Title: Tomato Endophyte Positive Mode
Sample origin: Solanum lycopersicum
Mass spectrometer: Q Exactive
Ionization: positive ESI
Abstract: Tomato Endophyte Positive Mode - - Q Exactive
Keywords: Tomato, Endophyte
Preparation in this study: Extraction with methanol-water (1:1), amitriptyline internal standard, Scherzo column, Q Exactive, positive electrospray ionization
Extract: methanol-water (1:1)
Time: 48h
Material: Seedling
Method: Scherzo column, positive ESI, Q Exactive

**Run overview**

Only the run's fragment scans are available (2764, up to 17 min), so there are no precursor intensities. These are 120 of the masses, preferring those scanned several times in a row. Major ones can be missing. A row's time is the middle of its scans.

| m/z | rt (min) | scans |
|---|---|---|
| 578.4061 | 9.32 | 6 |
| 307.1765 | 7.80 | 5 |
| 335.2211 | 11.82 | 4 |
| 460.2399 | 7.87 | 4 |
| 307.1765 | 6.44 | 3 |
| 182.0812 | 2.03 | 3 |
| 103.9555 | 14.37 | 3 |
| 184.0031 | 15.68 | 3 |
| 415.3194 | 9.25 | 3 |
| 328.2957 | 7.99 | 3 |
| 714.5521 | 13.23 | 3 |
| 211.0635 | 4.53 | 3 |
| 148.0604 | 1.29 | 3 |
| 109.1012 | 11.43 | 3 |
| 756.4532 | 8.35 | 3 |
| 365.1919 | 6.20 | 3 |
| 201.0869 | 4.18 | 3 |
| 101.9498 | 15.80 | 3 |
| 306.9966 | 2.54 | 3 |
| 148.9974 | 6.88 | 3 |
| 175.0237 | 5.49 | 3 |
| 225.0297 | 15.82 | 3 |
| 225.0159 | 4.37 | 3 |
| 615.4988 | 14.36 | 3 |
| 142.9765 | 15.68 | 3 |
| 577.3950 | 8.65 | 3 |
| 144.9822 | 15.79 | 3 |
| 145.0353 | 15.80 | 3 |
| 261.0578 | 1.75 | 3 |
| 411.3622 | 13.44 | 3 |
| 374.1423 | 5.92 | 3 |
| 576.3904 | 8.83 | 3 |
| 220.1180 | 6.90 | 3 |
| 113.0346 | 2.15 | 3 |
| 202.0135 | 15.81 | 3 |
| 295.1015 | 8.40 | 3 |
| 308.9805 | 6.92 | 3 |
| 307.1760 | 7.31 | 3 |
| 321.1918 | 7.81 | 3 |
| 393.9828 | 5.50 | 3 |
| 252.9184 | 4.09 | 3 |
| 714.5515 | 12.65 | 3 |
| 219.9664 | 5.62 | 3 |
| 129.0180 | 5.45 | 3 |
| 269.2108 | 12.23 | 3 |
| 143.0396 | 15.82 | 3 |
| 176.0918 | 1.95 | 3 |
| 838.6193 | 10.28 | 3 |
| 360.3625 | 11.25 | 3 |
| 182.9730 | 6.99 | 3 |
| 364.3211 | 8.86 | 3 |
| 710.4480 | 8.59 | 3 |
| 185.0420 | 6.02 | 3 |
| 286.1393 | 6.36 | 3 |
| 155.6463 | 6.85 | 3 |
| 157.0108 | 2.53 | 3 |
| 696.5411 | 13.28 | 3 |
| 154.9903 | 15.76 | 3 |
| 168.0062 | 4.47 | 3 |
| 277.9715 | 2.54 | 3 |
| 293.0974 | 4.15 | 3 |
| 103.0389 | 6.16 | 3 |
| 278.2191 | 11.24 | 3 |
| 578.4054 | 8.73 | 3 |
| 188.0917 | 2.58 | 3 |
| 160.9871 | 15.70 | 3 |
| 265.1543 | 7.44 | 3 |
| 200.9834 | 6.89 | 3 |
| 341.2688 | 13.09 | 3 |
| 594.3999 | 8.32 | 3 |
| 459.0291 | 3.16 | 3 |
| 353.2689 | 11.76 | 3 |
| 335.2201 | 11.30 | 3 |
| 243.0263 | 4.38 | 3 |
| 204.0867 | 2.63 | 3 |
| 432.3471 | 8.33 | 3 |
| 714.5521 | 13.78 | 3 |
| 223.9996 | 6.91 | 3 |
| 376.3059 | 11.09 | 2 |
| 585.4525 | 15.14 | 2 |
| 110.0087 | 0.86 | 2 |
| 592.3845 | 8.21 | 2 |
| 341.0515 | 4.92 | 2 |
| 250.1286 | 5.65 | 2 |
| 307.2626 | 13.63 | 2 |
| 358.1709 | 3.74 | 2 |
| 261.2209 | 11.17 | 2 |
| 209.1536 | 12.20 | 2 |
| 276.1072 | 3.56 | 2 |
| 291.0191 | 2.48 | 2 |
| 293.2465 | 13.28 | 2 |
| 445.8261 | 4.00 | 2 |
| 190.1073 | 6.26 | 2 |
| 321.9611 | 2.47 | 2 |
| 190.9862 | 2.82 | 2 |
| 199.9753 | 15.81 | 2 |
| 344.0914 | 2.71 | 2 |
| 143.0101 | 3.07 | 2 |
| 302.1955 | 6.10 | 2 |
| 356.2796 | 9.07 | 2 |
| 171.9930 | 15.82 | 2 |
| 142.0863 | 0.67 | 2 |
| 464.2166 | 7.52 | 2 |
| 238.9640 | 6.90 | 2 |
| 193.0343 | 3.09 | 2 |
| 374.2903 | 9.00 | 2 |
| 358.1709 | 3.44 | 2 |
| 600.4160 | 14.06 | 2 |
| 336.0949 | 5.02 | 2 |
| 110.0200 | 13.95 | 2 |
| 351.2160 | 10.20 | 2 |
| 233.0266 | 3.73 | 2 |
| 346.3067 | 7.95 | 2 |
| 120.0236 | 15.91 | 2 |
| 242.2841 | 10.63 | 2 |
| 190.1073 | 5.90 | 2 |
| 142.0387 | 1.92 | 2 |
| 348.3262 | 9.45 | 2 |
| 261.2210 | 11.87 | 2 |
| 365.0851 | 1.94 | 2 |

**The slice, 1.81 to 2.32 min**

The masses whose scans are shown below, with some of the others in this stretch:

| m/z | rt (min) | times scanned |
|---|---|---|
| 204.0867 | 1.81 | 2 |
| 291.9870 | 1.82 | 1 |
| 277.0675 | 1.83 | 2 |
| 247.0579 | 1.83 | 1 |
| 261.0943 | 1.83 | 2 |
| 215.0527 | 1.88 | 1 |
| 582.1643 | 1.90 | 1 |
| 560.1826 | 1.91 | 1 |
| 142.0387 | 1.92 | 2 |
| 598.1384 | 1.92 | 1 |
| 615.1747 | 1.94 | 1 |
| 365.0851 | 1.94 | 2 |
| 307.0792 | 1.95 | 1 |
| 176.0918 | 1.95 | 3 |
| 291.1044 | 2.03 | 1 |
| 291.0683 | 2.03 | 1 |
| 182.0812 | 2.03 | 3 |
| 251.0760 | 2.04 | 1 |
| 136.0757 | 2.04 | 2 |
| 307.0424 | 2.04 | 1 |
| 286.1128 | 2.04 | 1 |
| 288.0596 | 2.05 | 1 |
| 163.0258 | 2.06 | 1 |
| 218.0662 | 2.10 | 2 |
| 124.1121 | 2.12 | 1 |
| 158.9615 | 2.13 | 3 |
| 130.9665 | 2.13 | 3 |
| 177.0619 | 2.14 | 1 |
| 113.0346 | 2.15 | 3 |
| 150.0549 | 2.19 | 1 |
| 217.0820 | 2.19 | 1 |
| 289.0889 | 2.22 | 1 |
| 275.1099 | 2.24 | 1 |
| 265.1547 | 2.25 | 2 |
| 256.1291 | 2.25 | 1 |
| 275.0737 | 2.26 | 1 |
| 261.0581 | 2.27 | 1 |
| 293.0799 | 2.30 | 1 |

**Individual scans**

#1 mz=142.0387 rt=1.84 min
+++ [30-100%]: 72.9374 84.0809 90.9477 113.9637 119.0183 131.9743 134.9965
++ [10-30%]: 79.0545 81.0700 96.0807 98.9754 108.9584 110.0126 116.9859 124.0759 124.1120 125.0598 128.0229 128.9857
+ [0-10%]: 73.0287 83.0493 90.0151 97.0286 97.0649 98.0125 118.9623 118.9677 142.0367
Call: Neutral losses: CH4O to 110.0126. Low-mass fragments fit 97.0286 C5H5O2+, 79.0545 C6H7+, 73.0287 C3H5O2+.

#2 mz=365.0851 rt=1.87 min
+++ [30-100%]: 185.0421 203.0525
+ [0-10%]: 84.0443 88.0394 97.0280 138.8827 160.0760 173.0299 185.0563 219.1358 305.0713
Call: Ion C15H18NaO9+, likely [M+Na]+ of C15H18O9; structure open. A better scan would help confirm this.
Peak formulas, by exact mass: 203.0525: C6H12NaO6+; 185.0421: C6H10NaO5+
Structure candidates for C15H18O9 [M+Na]+, most likely first: Caffeic acid hexoside, O=C(C=Cc1ccc(O)c(O)c1)OC1OC(CO)C(O)C(O)C1O, p=0.10; O=CC(OC(=O)C=Cc1ccc(O)c(O)c1)C(O)C(O)C(O)CO, p=0.03; not listed, p=0.87

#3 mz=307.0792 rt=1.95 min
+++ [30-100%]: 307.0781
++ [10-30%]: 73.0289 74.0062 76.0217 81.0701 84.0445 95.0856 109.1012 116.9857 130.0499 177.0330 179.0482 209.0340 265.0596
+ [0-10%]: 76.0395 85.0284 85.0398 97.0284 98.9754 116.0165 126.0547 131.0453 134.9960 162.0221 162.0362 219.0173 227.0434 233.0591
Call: Low-mass fragments fit 130.0499 C5H8NO3+, 109.1012 C8H13+, 97.0284 C5H5O2+, 95.0856 C7H11+, 85.0398 C3H5N2O+, 85.0284 C4H5O2+, 84.0445 C4H6NO+, 81.0701 C6H9+, 76.0395 C2H6NO2+, 73.0289 C3H5O2+. Often a marker: 84.0445 (glutamate or glutamine fragment); isomers are possible.

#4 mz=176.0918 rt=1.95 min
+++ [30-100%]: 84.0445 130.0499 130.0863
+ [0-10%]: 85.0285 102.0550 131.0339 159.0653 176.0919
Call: Likely Poly(gamma-ethyl L-glutamate), CCOC(=O)CCC(N)C(=O)O (C7H13NO4, [M+H]+). Likely class: Carboxylic acids and derivatives.
Peak formulas, by exact mass: 176.0919: C7H14NO4+ precursor; 131.0339: C5H7O4+ (C2H7N lost); 130.0863: C6H12NO2+ (CH2O2 lost); 130.0499: C5H8NO3+ (C2H6O lost); 85.0285: C4H5O2+ (C3H9NO2 lost); 84.0445: C4H6NO+ (C3H8O3 lost)
Structure candidates for C7H13NO4 [M+H]+, most likely first: Poly(gamma-ethyl L-glutamate), CCOC(=O)CCC(N)C(=O)O, p=0.77; not listed, p=0.23

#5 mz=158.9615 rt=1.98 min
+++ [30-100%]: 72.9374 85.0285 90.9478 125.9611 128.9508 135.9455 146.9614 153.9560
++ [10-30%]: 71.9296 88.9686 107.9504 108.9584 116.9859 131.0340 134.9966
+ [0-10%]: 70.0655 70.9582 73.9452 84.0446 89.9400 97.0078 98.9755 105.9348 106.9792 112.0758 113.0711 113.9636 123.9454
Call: Reads as salt cluster ion.

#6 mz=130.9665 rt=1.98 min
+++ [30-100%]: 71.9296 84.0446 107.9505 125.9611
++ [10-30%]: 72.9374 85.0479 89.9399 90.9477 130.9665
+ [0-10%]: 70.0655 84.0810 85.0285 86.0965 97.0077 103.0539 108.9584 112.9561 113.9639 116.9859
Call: Reads as inorganic or metal-containing ion.

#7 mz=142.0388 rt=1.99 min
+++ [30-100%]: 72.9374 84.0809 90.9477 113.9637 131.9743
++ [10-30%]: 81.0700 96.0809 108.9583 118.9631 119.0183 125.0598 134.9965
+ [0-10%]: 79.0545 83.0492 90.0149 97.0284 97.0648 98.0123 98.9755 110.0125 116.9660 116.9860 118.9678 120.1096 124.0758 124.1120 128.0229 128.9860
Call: Low-mass fragments fit 79.0545 C6H7+.

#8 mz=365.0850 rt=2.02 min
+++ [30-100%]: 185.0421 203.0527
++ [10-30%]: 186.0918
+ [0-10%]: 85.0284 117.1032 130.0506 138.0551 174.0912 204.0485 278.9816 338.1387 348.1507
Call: [M+Na]+ of C15H18O9; a weak lead is Caffeic acid hexoside, O=C(C=Cc1ccc(O)c(O)c1)OC1OC(CO)C(O)C(O)C1O or something close to it.
Peak formulas, by exact mass: 203.0527: C6H12NaO6+; 185.0421: C6H10NaO5+
Structure candidates for C15H18O9 [M+Na]+, most likely first: Caffeic acid hexoside, O=C(C=Cc1ccc(O)c(O)c1)OC1OC(CO)C(O)C(O)C1O, p=0.09; O=CC(OC(=O)C=Cc1ccc(O)c(O)c1)C(O)C(O)C(O)CO, p=0.04; not listed, p=0.87

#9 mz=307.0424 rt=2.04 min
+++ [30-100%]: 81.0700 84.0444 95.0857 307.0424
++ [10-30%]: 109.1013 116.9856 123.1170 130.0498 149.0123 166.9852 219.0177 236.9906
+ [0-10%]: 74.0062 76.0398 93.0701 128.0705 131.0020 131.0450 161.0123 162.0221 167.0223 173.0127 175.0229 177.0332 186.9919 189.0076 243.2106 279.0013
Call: The ion is C9H16KO9+. This ion alone may not settle the call.

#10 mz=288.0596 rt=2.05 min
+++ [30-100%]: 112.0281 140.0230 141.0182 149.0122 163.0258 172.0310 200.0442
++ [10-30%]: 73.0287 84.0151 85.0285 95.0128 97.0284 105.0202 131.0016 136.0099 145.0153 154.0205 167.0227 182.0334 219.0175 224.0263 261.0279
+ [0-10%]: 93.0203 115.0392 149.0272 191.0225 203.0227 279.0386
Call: Neutral losses: C6H8O6 to 112.0281. Low-mass fragments fit 115.0392 C5H7O3+, 97.0284 C5H5O2+, 95.0128 C5H3O2+, 85.0285 C4H5O2+, 73.0287 C3H5O2+.

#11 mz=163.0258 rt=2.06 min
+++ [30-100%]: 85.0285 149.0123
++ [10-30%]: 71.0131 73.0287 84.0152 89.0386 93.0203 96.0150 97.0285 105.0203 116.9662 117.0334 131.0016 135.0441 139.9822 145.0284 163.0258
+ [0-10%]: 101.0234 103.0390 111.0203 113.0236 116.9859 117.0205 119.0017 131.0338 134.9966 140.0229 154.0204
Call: Low-mass fragments fit 113.0236 C5H5O3+, 101.0234 C4H5O3+, 97.0285 C5H5O2+, 89.0386 C7H5+, 85.0285 C4H5O2+, 73.0287 C3H5O2+, 71.0131 C3H3O2+.

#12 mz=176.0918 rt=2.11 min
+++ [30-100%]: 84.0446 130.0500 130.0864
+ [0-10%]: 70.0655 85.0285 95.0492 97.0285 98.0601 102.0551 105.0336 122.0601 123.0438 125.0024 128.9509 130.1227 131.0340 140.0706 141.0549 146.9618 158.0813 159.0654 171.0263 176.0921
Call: Likely Poly(gamma-ethyl L-glutamate), CCOC(=O)CCC(N)C(=O)O (C7H13NO4, [M+H]+). Likely class: Carboxylic acids and derivatives.
Peak formulas, by exact mass: 176.0921: C7H14NO4+ precursor; 140.0706: C7H10NO2+ (2 H2O lost); 131.0340: C5H7O4+ (C2H7N lost); 130.0864: C6H12NO2+ (CH2O2 lost); 130.0500: C5H8NO3+ (C2H6O lost); 85.0285: C4H5O2+ (C3H9NO2 lost); 84.0446: C4H6NO+ (C3H8O3 lost)
Structure candidates for C7H13NO4 [M+H]+, most likely first: Poly(gamma-ethyl L-glutamate), CCOC(=O)CCC(N)C(=O)O, p=0.76; not listed, p=0.24

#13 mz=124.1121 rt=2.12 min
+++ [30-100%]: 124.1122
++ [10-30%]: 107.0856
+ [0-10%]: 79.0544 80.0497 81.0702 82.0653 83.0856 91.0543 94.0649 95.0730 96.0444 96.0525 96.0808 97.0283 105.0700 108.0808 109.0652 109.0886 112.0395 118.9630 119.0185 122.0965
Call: Ion C8H14N+, likely [M+H]+ of C8H13N; structure open.
Peak formulas, by exact mass: 124.1122: C8H14N+ precursor; 108.0808: C7H10N+ (CH4 lost); 107.0856: C8H11+ (NH3 lost); 96.0808: C6H10N+ (C2H4 lost); 94.0649: C6H8N+ (C2H6 lost); 83.0856: C6H11+ (C2H3N lost); 82.0653: C5H8N+ (C3H6 lost); 80.0497: C5H6N+ (C3H8 lost); 79.0544: C6H7+ (C2H7N lost)

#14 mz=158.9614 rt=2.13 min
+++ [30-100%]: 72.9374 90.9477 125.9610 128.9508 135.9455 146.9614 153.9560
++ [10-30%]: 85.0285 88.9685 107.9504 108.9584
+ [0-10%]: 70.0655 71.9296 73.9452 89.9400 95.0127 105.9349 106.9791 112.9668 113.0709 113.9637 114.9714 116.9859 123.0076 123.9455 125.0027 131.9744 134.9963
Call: Reads as salt cluster ion.

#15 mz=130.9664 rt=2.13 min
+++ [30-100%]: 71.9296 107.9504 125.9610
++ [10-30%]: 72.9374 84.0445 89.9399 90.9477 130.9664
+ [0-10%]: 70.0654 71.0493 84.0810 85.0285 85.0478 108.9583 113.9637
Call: Reads as inorganic or metal-containing ion.

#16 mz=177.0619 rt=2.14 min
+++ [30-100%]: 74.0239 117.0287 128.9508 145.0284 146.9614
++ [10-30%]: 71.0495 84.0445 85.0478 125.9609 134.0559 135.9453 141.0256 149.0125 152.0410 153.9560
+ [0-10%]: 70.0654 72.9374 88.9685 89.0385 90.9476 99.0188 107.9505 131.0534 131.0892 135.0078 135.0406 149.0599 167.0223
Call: Ion C4H9N4O4+, likely [M+H]+ of C4H8N4O4; structure open. Some main peaks are unassigned, so the spectrum may be mixed.

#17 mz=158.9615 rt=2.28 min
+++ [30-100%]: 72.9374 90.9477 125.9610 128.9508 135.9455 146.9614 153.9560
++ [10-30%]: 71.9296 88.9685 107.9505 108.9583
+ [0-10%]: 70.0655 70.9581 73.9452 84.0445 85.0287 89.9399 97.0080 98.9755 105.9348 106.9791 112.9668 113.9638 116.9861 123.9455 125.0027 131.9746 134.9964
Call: Reads as salt cluster ion.

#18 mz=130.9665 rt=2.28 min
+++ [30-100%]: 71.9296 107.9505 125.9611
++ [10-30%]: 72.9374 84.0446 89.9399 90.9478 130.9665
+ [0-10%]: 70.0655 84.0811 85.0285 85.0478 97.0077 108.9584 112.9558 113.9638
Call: Reads as inorganic or metal-containing ion.

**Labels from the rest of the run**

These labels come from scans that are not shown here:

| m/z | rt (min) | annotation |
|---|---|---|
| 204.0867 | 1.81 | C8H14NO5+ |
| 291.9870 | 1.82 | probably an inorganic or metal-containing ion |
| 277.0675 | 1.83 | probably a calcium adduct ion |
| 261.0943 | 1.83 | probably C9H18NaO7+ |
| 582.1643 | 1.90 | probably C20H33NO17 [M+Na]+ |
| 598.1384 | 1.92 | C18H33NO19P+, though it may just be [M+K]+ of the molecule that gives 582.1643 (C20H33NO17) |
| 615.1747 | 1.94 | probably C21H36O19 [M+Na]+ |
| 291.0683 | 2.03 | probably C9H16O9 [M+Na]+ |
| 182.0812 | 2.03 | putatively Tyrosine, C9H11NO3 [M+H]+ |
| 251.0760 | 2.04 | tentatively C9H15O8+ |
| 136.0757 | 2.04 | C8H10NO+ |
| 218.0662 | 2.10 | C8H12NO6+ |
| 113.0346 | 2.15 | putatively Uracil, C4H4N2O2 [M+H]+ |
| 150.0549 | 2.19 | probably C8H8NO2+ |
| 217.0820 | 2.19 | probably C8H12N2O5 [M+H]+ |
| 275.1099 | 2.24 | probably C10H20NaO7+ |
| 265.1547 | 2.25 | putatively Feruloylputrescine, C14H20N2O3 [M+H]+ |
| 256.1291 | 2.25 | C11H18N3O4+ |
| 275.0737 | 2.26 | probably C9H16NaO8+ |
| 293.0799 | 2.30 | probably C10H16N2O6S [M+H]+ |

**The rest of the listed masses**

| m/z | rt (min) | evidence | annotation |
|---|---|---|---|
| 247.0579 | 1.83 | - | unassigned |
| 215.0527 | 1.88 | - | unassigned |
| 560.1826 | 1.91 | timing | probably [M+H]+ of the molecule that gives 582.1643 (C20H33NO17) |
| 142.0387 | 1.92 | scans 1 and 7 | unassigned |
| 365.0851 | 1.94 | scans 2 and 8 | tentatively Caffeic acid hexoside or an isomer, C15H18O9 [M+Na]+ |
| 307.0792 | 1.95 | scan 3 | unassigned |
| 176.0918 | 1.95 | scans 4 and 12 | likely Poly(gamma-ethyl L-glutamate), C7H13NO4 [M+H]+ |
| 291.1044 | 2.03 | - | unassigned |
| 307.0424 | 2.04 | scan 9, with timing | probably [M+K]+ of the molecule that gives 291.0683 (C9H16O9) |
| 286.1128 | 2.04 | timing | probably [M+NH4]+ of the molecule that gives 291.0683 (C9H16O9) |
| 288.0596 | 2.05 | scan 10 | unassigned |
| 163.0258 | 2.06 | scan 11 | unassigned |
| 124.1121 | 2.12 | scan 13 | probably C8H13N [M+H]+ |
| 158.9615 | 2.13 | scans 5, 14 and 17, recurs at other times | probably a salt cluster ion (perhaps background, or a peak's tail) |
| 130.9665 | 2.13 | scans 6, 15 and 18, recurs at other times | probably an inorganic or metal-containing ion (perhaps background, or a peak's tail) |
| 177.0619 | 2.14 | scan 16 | probably C4H8N4O4 [M+H]+ (the spectrum may be mixed) |
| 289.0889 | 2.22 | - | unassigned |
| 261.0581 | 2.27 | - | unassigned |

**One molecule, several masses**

- At 1.90 min, 2 masses probably come from one molecule, C20H33NO17: 582.1643 [M+Na]+ and 560.1826 [M+H]+.
- At 2.03 min, 3 masses probably come from one molecule, C9H16O9: 291.0683 [M+Na]+, 286.1128 [M+NH4]+ and 307.0424 [M+K]+.